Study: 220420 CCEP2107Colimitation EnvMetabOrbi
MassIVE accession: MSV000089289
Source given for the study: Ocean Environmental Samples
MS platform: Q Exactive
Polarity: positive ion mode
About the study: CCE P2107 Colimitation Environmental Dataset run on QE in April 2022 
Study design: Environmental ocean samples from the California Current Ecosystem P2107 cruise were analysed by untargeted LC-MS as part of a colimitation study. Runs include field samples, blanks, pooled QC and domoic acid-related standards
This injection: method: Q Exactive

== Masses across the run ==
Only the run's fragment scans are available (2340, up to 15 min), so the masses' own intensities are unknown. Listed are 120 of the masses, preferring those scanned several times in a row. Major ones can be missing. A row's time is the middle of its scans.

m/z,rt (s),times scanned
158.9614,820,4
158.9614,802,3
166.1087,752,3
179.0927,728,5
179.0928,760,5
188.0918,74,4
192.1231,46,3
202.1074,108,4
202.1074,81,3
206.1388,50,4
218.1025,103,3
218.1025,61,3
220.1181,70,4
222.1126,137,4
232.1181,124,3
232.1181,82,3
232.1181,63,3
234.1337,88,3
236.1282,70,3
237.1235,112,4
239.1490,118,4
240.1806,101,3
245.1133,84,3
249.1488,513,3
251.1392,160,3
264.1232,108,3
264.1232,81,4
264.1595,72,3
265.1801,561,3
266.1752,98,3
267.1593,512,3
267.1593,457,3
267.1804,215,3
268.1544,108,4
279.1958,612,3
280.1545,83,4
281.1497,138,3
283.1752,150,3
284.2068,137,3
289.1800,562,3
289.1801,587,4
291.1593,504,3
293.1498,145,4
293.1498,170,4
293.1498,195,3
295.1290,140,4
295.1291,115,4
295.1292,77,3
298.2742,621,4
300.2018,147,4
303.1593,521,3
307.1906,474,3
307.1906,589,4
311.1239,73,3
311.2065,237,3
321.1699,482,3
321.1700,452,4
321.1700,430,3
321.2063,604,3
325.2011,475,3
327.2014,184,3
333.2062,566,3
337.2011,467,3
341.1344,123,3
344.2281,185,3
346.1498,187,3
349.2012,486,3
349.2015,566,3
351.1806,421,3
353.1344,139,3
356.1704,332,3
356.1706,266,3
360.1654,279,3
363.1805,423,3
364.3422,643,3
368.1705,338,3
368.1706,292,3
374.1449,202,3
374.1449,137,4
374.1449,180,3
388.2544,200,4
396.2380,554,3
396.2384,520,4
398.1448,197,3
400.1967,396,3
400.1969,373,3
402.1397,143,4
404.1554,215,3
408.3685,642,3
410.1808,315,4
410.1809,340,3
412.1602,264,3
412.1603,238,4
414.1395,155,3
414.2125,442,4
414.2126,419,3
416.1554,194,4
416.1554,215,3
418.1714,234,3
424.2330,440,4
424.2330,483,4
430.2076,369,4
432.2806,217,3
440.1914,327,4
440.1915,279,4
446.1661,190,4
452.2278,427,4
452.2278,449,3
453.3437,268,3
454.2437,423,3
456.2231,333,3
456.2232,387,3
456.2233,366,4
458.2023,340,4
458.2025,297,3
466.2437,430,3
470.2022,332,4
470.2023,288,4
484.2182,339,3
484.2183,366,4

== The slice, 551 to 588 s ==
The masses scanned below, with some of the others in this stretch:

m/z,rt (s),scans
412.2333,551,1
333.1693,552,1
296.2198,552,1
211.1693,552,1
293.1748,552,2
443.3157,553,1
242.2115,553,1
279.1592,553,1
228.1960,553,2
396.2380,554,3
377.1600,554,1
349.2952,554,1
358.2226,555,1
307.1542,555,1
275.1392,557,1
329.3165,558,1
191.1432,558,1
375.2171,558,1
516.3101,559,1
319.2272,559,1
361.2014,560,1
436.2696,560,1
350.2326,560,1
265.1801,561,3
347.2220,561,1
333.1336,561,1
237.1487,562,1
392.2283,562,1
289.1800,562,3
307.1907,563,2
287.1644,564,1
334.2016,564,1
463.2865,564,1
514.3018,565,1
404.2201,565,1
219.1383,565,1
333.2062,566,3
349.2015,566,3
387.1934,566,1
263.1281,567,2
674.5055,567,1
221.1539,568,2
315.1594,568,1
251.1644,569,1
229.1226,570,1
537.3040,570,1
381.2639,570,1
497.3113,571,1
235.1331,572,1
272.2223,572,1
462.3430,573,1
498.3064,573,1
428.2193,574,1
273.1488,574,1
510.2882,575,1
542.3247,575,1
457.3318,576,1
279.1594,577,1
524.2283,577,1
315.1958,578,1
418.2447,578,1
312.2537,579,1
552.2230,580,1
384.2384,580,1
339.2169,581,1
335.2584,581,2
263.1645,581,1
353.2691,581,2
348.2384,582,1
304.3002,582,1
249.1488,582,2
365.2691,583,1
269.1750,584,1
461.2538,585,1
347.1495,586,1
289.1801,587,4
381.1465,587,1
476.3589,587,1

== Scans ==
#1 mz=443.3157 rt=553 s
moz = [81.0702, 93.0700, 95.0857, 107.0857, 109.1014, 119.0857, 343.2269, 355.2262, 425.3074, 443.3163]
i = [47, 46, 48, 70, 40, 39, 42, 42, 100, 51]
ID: Ion formula C28H43O4+; adduct and structure open.
Peaks: 443.3163: precursor | 355.2262: C23H31O3+ | 343.2269: C22H31O3+ | 119.0857: C9H11+ | 109.1014: C8H13+ | 107.0857: C8H11+ | 95.0857: C7H11+ | 93.0700: C7H9+ | 81.0702: C6H9+

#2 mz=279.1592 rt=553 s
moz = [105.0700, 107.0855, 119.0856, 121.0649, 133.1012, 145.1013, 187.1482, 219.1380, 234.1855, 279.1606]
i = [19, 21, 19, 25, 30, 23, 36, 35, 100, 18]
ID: C16H23O4+; most likely C16H22O4 as [M+H]+. No structure assigned.
Peaks: 279.1606: precursor | 219.1380: C14H19O2+ | 187.1482: C14H19+ | 121.0649: C8H9O+ | 119.0856: C9H11+ | 107.0855: C8H11+ | 105.0700: C8H9+

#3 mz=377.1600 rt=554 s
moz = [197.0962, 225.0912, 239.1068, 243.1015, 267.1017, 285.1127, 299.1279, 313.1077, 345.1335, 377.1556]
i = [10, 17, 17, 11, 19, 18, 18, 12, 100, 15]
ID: Ion formula C20H25O7+; adduct and structure open.
Peaks: 377.1556: precursor | 345.1335: C19H21O6+ | 313.1077: C18H17O5+ | 299.1279: C18H19O4+ | 285.1127: C17H17O4+ | 267.1017: C17H15O3+ | 243.1015: C15H15O3+ | 239.1068: C16H15O2+ | 225.0912: C15H13O2+ | 197.0962: C14H13O+

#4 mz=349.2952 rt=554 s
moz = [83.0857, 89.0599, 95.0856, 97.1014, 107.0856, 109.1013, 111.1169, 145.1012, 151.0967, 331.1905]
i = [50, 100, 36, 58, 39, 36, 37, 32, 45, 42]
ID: Ion formula probably C19H41O5+.
Peaks: 151.0967: C6H15O4+ | 111.1169: C8H15+ | 109.1013: C8H13+ | 107.0856: C8H11+ | 97.1014: C7H13+ | 95.0856: C7H11+ | 83.0857: C6H11+

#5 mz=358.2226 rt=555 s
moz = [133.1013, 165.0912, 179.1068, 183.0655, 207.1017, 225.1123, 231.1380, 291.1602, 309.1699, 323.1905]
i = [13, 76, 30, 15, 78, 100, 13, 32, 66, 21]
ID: C18H32NO6+; most likely C18H28O6 as [M+NH4]+. No structure assigned.
Peaks: 309.1699: C17H25O5+ | 291.1602: C17H23O4+ | 231.1380: C15H19O2+ | 225.1123: C12H17O4+ | 183.0655: C9H11O4+ | 179.1068: C11H15O2+ | 165.0912: C10H13O2+

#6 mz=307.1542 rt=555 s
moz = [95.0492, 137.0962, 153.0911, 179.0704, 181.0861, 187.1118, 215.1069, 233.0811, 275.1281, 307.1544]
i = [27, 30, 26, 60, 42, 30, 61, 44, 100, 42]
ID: C17H23O5+; most likely C17H22O5 as [M+H]+. No structure assigned.
Peaks: 307.1544: precursor | 275.1281: C16H19O4+ | 233.0811: C13H13O4+ | 215.1069: C14H15O2+ | 187.1118: C13H15O+ | 181.0861: C10H13O3+ | 179.0704: C10H11O3+ | 153.0911: C9H13O2+ | 137.0962: C9H13O+ | 95.0492: C6H7O+

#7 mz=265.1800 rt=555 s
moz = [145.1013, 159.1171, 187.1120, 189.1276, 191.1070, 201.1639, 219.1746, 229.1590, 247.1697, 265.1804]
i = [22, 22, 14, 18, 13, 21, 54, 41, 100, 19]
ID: C16H25O3+; most likely C16H24O3 as [M+H]+. No structure assigned.
Peaks: 265.1804: precursor | 247.1697: C16H23O2+ | 229.1590: C16H21O+ | 219.1746: C15H23O+ | 201.1639: C15H21+ | 191.1070: C12H15O2+ | 189.1276: C13H17O+ | 187.1120: C13H15O+ | 159.1171: C12H15+

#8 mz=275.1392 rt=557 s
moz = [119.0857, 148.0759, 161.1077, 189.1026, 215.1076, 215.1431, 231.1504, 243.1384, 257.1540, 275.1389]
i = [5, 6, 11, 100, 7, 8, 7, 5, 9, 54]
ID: Ion formula probably C15H19N2O3+. This spectrum alone may not be enough to confirm it.
Peaks: 275.1389: precursor | 231.1504: C14H19N2O+ | 215.1076: C14H15O2+ | 189.1026: C11H13N2O+ | 161.1077: C10H13N2+ | 148.0759: C9H10NO+ | 119.0857: C9H11+

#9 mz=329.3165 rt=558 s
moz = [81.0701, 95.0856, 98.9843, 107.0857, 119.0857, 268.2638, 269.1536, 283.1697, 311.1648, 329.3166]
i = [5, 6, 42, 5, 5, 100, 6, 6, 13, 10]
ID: [M+H]+ of C19H40N2O2; a weak lead is N,N-dimethyl-3-(tetradecanoylamino)propan-1-amine oxide, CCCCCCCCCCCCCC(=O)NCCC[N+](C)(C)[O-] or something close to it. Class: Fatty Acyls.
Peaks: 329.3166: precursor | 268.2638: C17H34NO+ | 119.0857: C9H11+ | 107.0857: C8H11+ | 95.0856: C7H11+ | 81.0701: C6H9+

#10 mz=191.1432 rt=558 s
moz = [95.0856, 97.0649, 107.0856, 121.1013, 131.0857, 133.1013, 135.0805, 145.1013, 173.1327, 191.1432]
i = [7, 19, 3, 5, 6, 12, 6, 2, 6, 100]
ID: Ion formula C13H19O+; adduct and structure open.
Peaks: 191.1432: precursor | 173.1327: C13H17+ | 135.0805: C9H11O+ | 131.0857: C10H11+ | 121.1013: C9H13+ | 107.0856: C8H11+ | 97.0649: C6H9O+ | 95.0856: C7H11+

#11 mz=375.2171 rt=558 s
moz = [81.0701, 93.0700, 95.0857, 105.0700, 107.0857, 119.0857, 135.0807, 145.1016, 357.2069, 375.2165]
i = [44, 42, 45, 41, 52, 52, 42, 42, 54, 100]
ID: Ion formula C22H31O5+; adduct and structure open.
Peaks: 375.2165: precursor | 357.2069: C22H29O4+ | 135.0807: C9H11O+ | 119.0857: C9H11+ | 107.0857: C8H11+ | 105.0700: C8H9+ | 95.0857: C7H11+ | 93.0700: C7H9+ | 81.0701: C6H9+

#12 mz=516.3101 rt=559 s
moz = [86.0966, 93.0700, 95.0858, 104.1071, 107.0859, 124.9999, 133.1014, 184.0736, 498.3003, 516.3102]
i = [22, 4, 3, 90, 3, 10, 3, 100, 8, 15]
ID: Fragments are those of a lysophosphatidylcholine. Mass fits LPC 18:4, C26H46NO7P, as [M+H]+. The chain is known only by its carbons and double bonds.
Peaks: 516.3102: precursor | 184.0736: C5H15NO4P+ | 124.9999: C2H6O4P+ | 104.1071: C5H14NO+ | 86.0966: C5H12N+

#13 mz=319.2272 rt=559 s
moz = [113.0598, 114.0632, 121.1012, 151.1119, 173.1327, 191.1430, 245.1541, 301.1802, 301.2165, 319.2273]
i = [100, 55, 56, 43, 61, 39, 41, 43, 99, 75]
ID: Ion formula C20H31O3+; adduct and structure open.
Peaks: 319.2273: precursor | 301.2165: C20H29O2+ | 245.1541: C16H21O2+ | 191.1430: C13H19O+ | 173.1327: C13H17+ | 151.1119: C10H15O+ | 121.1012: C9H13+ | 113.0598: C6H9O2+

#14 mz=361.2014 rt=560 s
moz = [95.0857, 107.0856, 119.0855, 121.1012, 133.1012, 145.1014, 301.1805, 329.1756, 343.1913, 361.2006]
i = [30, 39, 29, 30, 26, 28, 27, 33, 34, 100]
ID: Ion formula C21H29O5+; adduct and structure open.
Peaks: 361.2006: precursor | 343.1913: C21H27O4+ | 329.1756: C20H25O4+ | 301.1805: C19H25O3+ | 121.1012: C9H13+ | 119.0855: C9H11+ | 107.0856: C8H11+ | 95.0857: C7H11+

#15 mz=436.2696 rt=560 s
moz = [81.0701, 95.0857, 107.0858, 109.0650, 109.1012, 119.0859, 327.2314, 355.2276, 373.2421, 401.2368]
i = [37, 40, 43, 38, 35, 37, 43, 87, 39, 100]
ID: C24H38NO6+; most likely C24H34O6 as [M+NH4]+. No structure assigned.
Ranked candidates for C24H34O6 [M+NH4]+: CC(C)C1=CC23CCC4C(C)(C(=O)O)CCCC4(C)C2CC1C(C(=O)O)C3C(=O)O (15%) | CC(C)C1=CC23CCC4C(C)(C(=O)O)CCCC4(C)C2CC1C(OC=O)C3C(=O)O (4%) | something else (81%)
Peaks: 355.2276: C23H31O3+ | 327.2314: C22H31O2+ | 119.0859: C9H11+ | 109.1012: C8H13+ | 109.0650: C7H9O+ | 107.0858: C8H11+ | 95.0857: C7H11+ | 81.0701: C6H9+

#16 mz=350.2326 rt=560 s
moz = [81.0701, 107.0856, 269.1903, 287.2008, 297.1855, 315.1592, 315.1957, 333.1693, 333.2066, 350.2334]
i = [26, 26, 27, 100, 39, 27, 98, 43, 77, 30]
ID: Ion formula C20H32NO4+; adduct and structure open.
Peaks: 350.2334: precursor | 333.2066: C20H29O4+ | 315.1957: C20H27O3+ | 297.1855: C20H25O2+ | 287.2008: C19H27O2+ | 269.1903: C19H25O+ | 107.0856: C8H11+ | 81.0701: C6H9+

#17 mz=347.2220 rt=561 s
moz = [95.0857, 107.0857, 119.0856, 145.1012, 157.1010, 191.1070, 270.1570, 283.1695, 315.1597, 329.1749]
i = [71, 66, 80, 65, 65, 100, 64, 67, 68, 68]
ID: C21H31O4+; most likely C21H30O4 as [M+H]+. No structure assigned.
Peaks: 283.1695: C19H23O2+ | 191.1070: C12H15O2+ | 157.1010: C12H13+ | 119.0856: C9H11+ | 107.0857: C8H11+ | 95.0857: C7H11+

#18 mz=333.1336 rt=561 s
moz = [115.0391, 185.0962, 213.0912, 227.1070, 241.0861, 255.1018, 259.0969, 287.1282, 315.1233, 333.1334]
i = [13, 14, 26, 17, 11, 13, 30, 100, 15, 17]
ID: C18H21O6+; most likely C18H20O6 as [M+H]+. No structure assigned.
Peaks: 333.1334: precursor | 315.1233: C18H19O5+ | 287.1282: C17H19O4+ | 259.0969: C15H15O4+ | 255.1018: C16H15O3+ | 241.0861: C15H13O3+ | 227.1070: C15H15O2+ | 213.0912: C14H13O2+ | 185.0962: C13H13O+ | 115.0391: C5H7O3+

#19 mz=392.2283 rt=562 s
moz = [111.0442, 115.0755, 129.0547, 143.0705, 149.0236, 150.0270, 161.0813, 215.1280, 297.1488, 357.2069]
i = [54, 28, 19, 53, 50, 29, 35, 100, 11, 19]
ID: C18H34NO8+; most likely C18H30O8 as [M+NH4]+. No structure assigned.
Peaks: 215.1280: C11H19O4+ | 161.0813: C7H13O4+ | 149.0236: C8H5O3+ | 143.0705: C7H11O3+ | 129.0547: C6H9O3+ | 115.0755: C6H11O2+ | 111.0442: C6H7O2+

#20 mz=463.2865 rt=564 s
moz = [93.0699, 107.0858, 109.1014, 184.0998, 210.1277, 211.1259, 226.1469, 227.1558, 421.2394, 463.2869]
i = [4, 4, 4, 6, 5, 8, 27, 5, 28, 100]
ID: Mass differences fit C3H6 to 421.2394. Low-mass fragments fit 109.1014 C8H13+, 107.0858 C8H11+, 93.0699 C7H9+.

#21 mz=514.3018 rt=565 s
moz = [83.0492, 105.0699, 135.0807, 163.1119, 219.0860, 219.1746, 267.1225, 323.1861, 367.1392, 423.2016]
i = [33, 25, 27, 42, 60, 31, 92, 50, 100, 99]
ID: C26H44NO9+; most likely C26H40O9 as [M+NH4]+. No structure assigned. This scan alone may not settle the call.
Ranked candidates for C26H40O9 [M+NH4]+: CC(C)(C)c1cc(CCC(=O)OCC(CO)(CO)COC(=O)CCC(=O)O)cc(C(C)(C)C)c1O (in silico) (14%) | something else (86%)
Peaks: 323.1861: C18H27O5+ | 267.1225: C14H19O5+ | 219.1746: C15H23O+ | 219.0860: C9H15O6+ | 163.1119: C11H15O+ | 135.0807: C9H11O+ | 105.0699: C8H9+ | 83.0492: C5H7O+

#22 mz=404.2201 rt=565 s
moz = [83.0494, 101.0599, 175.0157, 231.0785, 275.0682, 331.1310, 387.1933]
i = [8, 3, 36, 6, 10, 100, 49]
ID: Likely metal adduct ion.

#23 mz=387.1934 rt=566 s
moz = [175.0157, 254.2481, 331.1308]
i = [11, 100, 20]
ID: C21H27N2O5+; most likely C21H26N2O5 as [M+H]+. No structure assigned. Much of the strong signal is not assigned to this ion.

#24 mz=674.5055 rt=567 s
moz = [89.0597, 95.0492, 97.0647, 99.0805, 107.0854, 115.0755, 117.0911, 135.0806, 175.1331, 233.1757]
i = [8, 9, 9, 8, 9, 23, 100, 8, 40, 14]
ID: [M+NH4]+ of C33H68O12; best candidate, uncertain: PPG (11), CC(O)COC(C)COC(C)COC(C)COC(C)COC(C)COC(C)COC(C)COC(C)COC(C)COC(C)CO.
Ranked candidates for C33H68O12 [M+NH4]+: PPG (11), CC(O)COC(C)COC(C)COC(C)COC(C)COC(C)COC(C)COC(C)COC(C)COC(C)COC(C)CO (66%) | something else (34%)
Peaks: 233.1757: C12H25O4+ | 175.1331: C9H19O3+ | 135.0806: C9H11O+ | 117.0911: C6H13O2+ | 115.0755: C6H11O2+ | 107.0854: C8H11+ | 99.0805: C6H11O+ | 97.0647: C6H9O+ | 95.0492: C6H7O+ | 89.0597: C4H9O2+

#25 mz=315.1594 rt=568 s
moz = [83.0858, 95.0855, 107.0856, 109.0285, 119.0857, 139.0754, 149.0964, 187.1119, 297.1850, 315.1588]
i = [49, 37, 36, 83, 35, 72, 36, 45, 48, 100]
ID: Ion formula C19H23O4+; adduct and structure open.
Peaks: 315.1588: precursor | 187.1119: C13H15O+ | 149.0964: C10H13O+ | 139.0754: C8H11O2+ | 119.0857: C9H11+ | 109.0285: C6H5O2+ | 107.0856: C8H11+ | 95.0855: C7H11+ | 83.0858: C6H11+

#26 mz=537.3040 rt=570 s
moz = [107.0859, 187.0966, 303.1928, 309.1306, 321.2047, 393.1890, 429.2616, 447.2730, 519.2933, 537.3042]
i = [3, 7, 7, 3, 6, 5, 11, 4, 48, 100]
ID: C27H46NaO9+; most likely C27H46O9 as [M+Na]+. No structure assigned.
Peaks: 537.3042: precursor | 519.2933: C27H44NaO8+ | 447.2730: C24H40NaO6+ | 429.2616: C24H38NaO5+ | 393.1890: C19H30NaO7+ | 321.2047: C17H30NaO4+ | 309.1306: C14H22NaO6+ | 303.1928: C17H28NaO3+ | 187.0966: C9H15O4+ | 107.0859: C8H11+

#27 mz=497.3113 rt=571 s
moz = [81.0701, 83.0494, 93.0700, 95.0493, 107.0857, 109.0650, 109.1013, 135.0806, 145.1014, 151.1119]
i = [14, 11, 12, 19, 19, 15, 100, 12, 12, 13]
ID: Elutes with scan 26, and the two masses fit one molecule, C27H46O9, as [M+Na]+ there and [M+H-H2O]+ here. So this ion is probably C27H45O8+.
Peaks: 151.1119: C10H15O+ | 135.0806: C9H11O+ | 109.1013: C8H13+ | 109.0650: C7H9O+ | 107.0857: C8H11+ | 95.0493: C6H7O+ | 93.0700: C7H9+ | 83.0494: C5H7O+ | 81.0701: C6H9+

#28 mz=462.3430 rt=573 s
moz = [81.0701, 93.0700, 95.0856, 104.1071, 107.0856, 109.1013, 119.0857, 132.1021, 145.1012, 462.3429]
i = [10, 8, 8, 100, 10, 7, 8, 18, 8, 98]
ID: [M+H]+ of C24H47NO7; a weak lead is LDGCC 14:0, CCCCCCCCCCCCCC(=O)OCC(O)COC(OCC[N+](C)(C)C)C(=O)[O-] or something close to it.
Ranked candidates for C24H47NO7 [M+H]+: LDGCC 14:0, CCCCCCCCCCCCCC(=O)OCC(O)COC(OCC[N+](C)(C)C)C(=O)[O-] (42%) | something else (58%)
Peaks: 462.3429: precursor | 132.1021: C6H14NO2+ | 119.0857: C9H11+ | 109.1013: C8H13+ | 107.0856: C8H11+ | 104.1071: C5H14NO+ | 95.0856: C7H11+ | 93.0700: C7H9+ | 81.0701: C6H9+

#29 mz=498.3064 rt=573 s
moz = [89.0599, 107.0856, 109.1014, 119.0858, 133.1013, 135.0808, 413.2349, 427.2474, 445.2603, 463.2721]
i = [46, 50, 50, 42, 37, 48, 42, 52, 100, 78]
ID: C26H44NO8+; most likely C26H40O8 as [M+NH4]+. No structure assigned.
Peaks: 445.2603: C26H37O6+ | 427.2474: C26H35O5+ | 135.0808: C9H11O+ | 119.0858: C9H11+ | 109.1014: C8H13+ | 107.0856: C8H11+ | 89.0599: C4H9O2+

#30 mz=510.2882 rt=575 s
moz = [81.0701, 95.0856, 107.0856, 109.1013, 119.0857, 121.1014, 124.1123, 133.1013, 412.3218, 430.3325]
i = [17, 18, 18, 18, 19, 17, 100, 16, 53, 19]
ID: Ion formula probably C27H44NO6S+.
Peaks: 430.3325: C27H44NO3+ | 412.3218: C27H42NO2+ | 124.1123: C8H14N+ | 121.1014: C9H13+ | 119.0857: C9H11+ | 109.1013: C8H13+ | 107.0856: C8H11+ | 95.0856: C7H11+ | 81.0701: C6H9+

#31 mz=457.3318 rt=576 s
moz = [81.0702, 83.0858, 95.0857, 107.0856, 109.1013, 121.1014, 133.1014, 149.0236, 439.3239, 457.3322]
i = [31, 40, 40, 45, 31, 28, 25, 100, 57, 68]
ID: Ion formula C29H45O4+; adduct and structure open.
Peaks: 457.3322: precursor | 149.0236: C8H5O3+ | 121.1014: C9H13+ | 109.1013: C8H13+ | 107.0856: C8H11+ | 95.0857: C7H11+ | 83.0858: C6H11+ | 81.0702: C6H9+

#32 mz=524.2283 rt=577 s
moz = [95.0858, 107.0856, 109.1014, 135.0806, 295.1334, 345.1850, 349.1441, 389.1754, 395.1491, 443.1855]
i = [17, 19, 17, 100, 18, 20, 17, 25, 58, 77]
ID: C29H34NO8+; most likely C29H30O8 as [M+NH4]+. No structure assigned.
Peaks: 443.1855: C28H27O5+ | 395.1491: C23H23O6+ | 389.1754: C25H25O4+ | 349.1441: C22H21O4+ | 345.1850: C24H25O2+ | 295.1334: C19H19O3+ | 135.0806: C9H11O+ | 109.1014: C8H13+ | 107.0856: C8H11+ | 95.0858: C7H11+

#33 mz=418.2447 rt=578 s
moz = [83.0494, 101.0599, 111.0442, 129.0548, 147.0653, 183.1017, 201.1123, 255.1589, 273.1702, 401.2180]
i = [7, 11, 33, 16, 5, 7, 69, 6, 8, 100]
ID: Ion formula C20H36NO8+; adduct and structure open.
Peaks: 401.2180: C20H33O8+ | 273.1702: C14H25O5+ | 255.1589: C14H23O4+ | 201.1123: C10H17O4+ | 183.1017: C10H15O3+ | 147.0653: C6H11O4+ | 129.0548: C6H9O3+ | 111.0442: C6H7O2+ | 101.0599: C5H9O2+ | 83.0494: C5H7O+

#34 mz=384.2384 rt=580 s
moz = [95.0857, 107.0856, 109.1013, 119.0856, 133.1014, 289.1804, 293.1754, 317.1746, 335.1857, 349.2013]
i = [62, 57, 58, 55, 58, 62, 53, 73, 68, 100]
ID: C20H34NO6+; most likely C20H30O6 as [M+NH4]+. No structure assigned.
Peaks: 349.2013: C20H29O5+ | 335.1857: C19H27O5+ | 317.1746: C19H25O4+ | 293.1754: C17H25O4+ | 289.1804: C18H25O3+ | 119.0856: C9H11+ | 109.1013: C8H13+ | 107.0856: C8H11+ | 95.0857: C7H11+

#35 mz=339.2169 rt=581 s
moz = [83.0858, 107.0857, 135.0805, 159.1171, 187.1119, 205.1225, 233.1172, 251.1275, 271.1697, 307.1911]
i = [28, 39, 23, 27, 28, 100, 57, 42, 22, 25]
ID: C19H31O5+; most likely C19H30O5 as [M+H]+. No structure assigned.
Peaks: 307.1911: C18H27O4+ | 271.1697: C18H23O2+ | 251.1275: C14H19O4+ | 205.1225: C13H17O2+ | 159.1171: C12H15+ | 135.0805: C9H11O+ | 107.0857: C8H11+ | 83.0858: C6H11+

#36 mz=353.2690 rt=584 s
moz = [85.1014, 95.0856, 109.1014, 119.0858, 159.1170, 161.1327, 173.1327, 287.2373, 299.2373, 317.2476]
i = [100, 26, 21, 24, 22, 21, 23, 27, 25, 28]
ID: C21H37O4+; most likely C21H36O4 as [M+H]+. No structure assigned.
Peaks: 317.2476: C21H33O2+ | 299.2373: C21H31O+ | 287.2373: C20H31O+ | 173.1327: C13H17+ | 161.1327: C12H17+ | 159.1170: C12H15+ | 119.0858: C9H11+ | 109.1014: C8H13+ | 95.0856: C7H11+ | 85.1014: C6H13+

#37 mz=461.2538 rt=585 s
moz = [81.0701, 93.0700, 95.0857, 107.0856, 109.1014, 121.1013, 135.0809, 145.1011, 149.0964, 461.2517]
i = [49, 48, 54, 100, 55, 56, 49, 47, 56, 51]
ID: Ion formula C26H37O7+; adduct and structure open.
Peaks: 461.2517: precursor | 149.0964: C10H13O+ | 135.0809: C9H11O+ | 121.1013: C9H13+ | 109.1014: C8H13+ | 107.0856: C8H11+ | 95.0857: C7H11+ | 93.0700: C7H9+ | 81.0701: C6H9+

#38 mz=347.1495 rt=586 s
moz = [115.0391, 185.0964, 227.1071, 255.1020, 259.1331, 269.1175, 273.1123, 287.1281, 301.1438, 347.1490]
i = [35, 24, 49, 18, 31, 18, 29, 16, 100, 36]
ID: C19H23O6+; most likely C19H22O6 as [M+H]+. No structure assigned.
Peaks: 347.1490: precursor | 301.1438: C18H21O4+ | 287.1281: C17H19O4+ | 273.1123: C16H17O4+ | 269.1175: C17H17O3+ | 259.1331: C16H19O3+ | 255.1020: C16H15O3+ | 227.1071: C15H15O2+ | 185.0964: C13H13O+ | 115.0391: C5H7O3+

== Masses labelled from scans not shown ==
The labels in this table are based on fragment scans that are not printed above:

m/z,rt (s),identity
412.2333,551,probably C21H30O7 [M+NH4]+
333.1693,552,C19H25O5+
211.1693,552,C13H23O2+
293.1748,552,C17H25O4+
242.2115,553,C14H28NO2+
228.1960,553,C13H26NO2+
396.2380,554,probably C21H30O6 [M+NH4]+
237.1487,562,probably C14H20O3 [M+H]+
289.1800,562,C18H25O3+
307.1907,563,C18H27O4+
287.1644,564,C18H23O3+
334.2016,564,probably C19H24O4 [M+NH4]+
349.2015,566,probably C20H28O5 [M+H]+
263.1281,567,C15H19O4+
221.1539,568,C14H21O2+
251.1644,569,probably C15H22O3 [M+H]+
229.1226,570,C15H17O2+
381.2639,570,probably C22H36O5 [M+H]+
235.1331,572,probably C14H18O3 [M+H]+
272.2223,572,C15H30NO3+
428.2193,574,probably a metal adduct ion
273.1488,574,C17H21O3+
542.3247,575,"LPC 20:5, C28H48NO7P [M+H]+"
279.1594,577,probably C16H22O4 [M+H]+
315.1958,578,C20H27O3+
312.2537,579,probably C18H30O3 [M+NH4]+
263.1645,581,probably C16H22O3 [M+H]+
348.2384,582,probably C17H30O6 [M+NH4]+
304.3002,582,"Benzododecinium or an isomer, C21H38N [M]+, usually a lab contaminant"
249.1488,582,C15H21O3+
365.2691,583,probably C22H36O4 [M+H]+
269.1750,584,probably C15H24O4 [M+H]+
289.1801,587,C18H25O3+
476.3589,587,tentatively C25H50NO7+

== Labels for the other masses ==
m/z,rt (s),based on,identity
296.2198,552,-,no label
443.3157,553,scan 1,C28H43O4+
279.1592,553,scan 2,probably C16H22O4 [M+H]+
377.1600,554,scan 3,C20H25O7+
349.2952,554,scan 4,tentatively C19H41O5+
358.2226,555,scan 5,probably C18H28O6 [M+NH4]+
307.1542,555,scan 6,probably C17H22O5 [M+H]+
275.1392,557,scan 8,tentatively C15H19N2O3+
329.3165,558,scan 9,"tentatively N,N-dimethyl-3-(tetradecanoylamino)propan-1-amine oxide or an isomer, C19H40N2O2 [M+H]+, usually a lab contaminant"
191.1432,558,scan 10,C13H19O+
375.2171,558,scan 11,C22H31O5+
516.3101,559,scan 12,"LPC 18:4, C26H46NO7P [M+H]+"
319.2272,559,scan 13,C20H31O3+
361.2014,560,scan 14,C21H29O5+
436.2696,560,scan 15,probably C24H34O6 [M+NH4]+
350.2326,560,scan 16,C20H32NO4+
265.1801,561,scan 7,probably C16H24O3 [M+H]+
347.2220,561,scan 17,probably C21H30O4 [M+H]+
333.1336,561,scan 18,probably C18H20O6 [M+H]+
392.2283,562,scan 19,probably C18H30O8 [M+NH4]+
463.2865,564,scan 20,no label
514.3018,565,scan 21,probably C26H40O9 [M+NH4]+
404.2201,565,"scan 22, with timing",probably [M+NH4]+ of the molecule that gives 387.1934 (C21H26N2O5)
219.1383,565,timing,probably [M+H-H2O]+ of the molecule that gives 237.1487 (C14H20O3)
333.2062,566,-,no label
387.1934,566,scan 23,probably C21H26N2O5 [M+H]+ (the spectrum may be mixed)
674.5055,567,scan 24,"tentatively PPG (11), C33H68O12 [M+NH4]+, usually a lab contaminant"
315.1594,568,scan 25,C19H23O4+
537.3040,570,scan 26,probably C27H46O9 [M+Na]+
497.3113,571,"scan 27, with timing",probably [M+H-H2O]+ of the molecule that gives 537.3040 (C27H46O9)
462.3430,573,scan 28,"tentatively LDGCC 14:0 or an isomer, C24H47NO7 [M+H]+"
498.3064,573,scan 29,probably C26H40O8 [M+NH4]+
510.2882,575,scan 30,tentatively C27H44NO6S+
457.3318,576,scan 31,C29H45O4+
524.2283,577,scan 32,probably C29H30O8 [M+NH4]+
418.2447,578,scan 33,C20H36NO8+
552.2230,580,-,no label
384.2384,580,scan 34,probably C20H30O6 [M+NH4]+
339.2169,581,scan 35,probably C19H30O5 [M+H]+
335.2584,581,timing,probably [M+H-H2O]+ of the molecule that gives 353.2691 (C21H36O4)
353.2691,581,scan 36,probably C21H36O4 [M+H]+
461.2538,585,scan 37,C26H37O7+
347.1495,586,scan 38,probably C19H22O6 [M+H]+
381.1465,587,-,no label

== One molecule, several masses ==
- At 562 s, 2 masses probably come from one molecule, C14H20O3: 237.1487 [M+H]+ and 219.1383 [M+H-H2O]+.
- At 566 s, 2 masses probably come from one molecule, C21H26N2O5: 387.1934 [M+H]+ and 404.2201 [M+NH4]+.
- At 570 s, 2 masses probably come from one molecule, C27H46O9: 537.3040 [M+Na]+ and 497.3113 [M+H-H2O]+.
- At 581 s, 2 masses probably come from one molecule, C21H36O4: 353.2691 [M+H]+ and 335.2584 [M+H-H2O]+.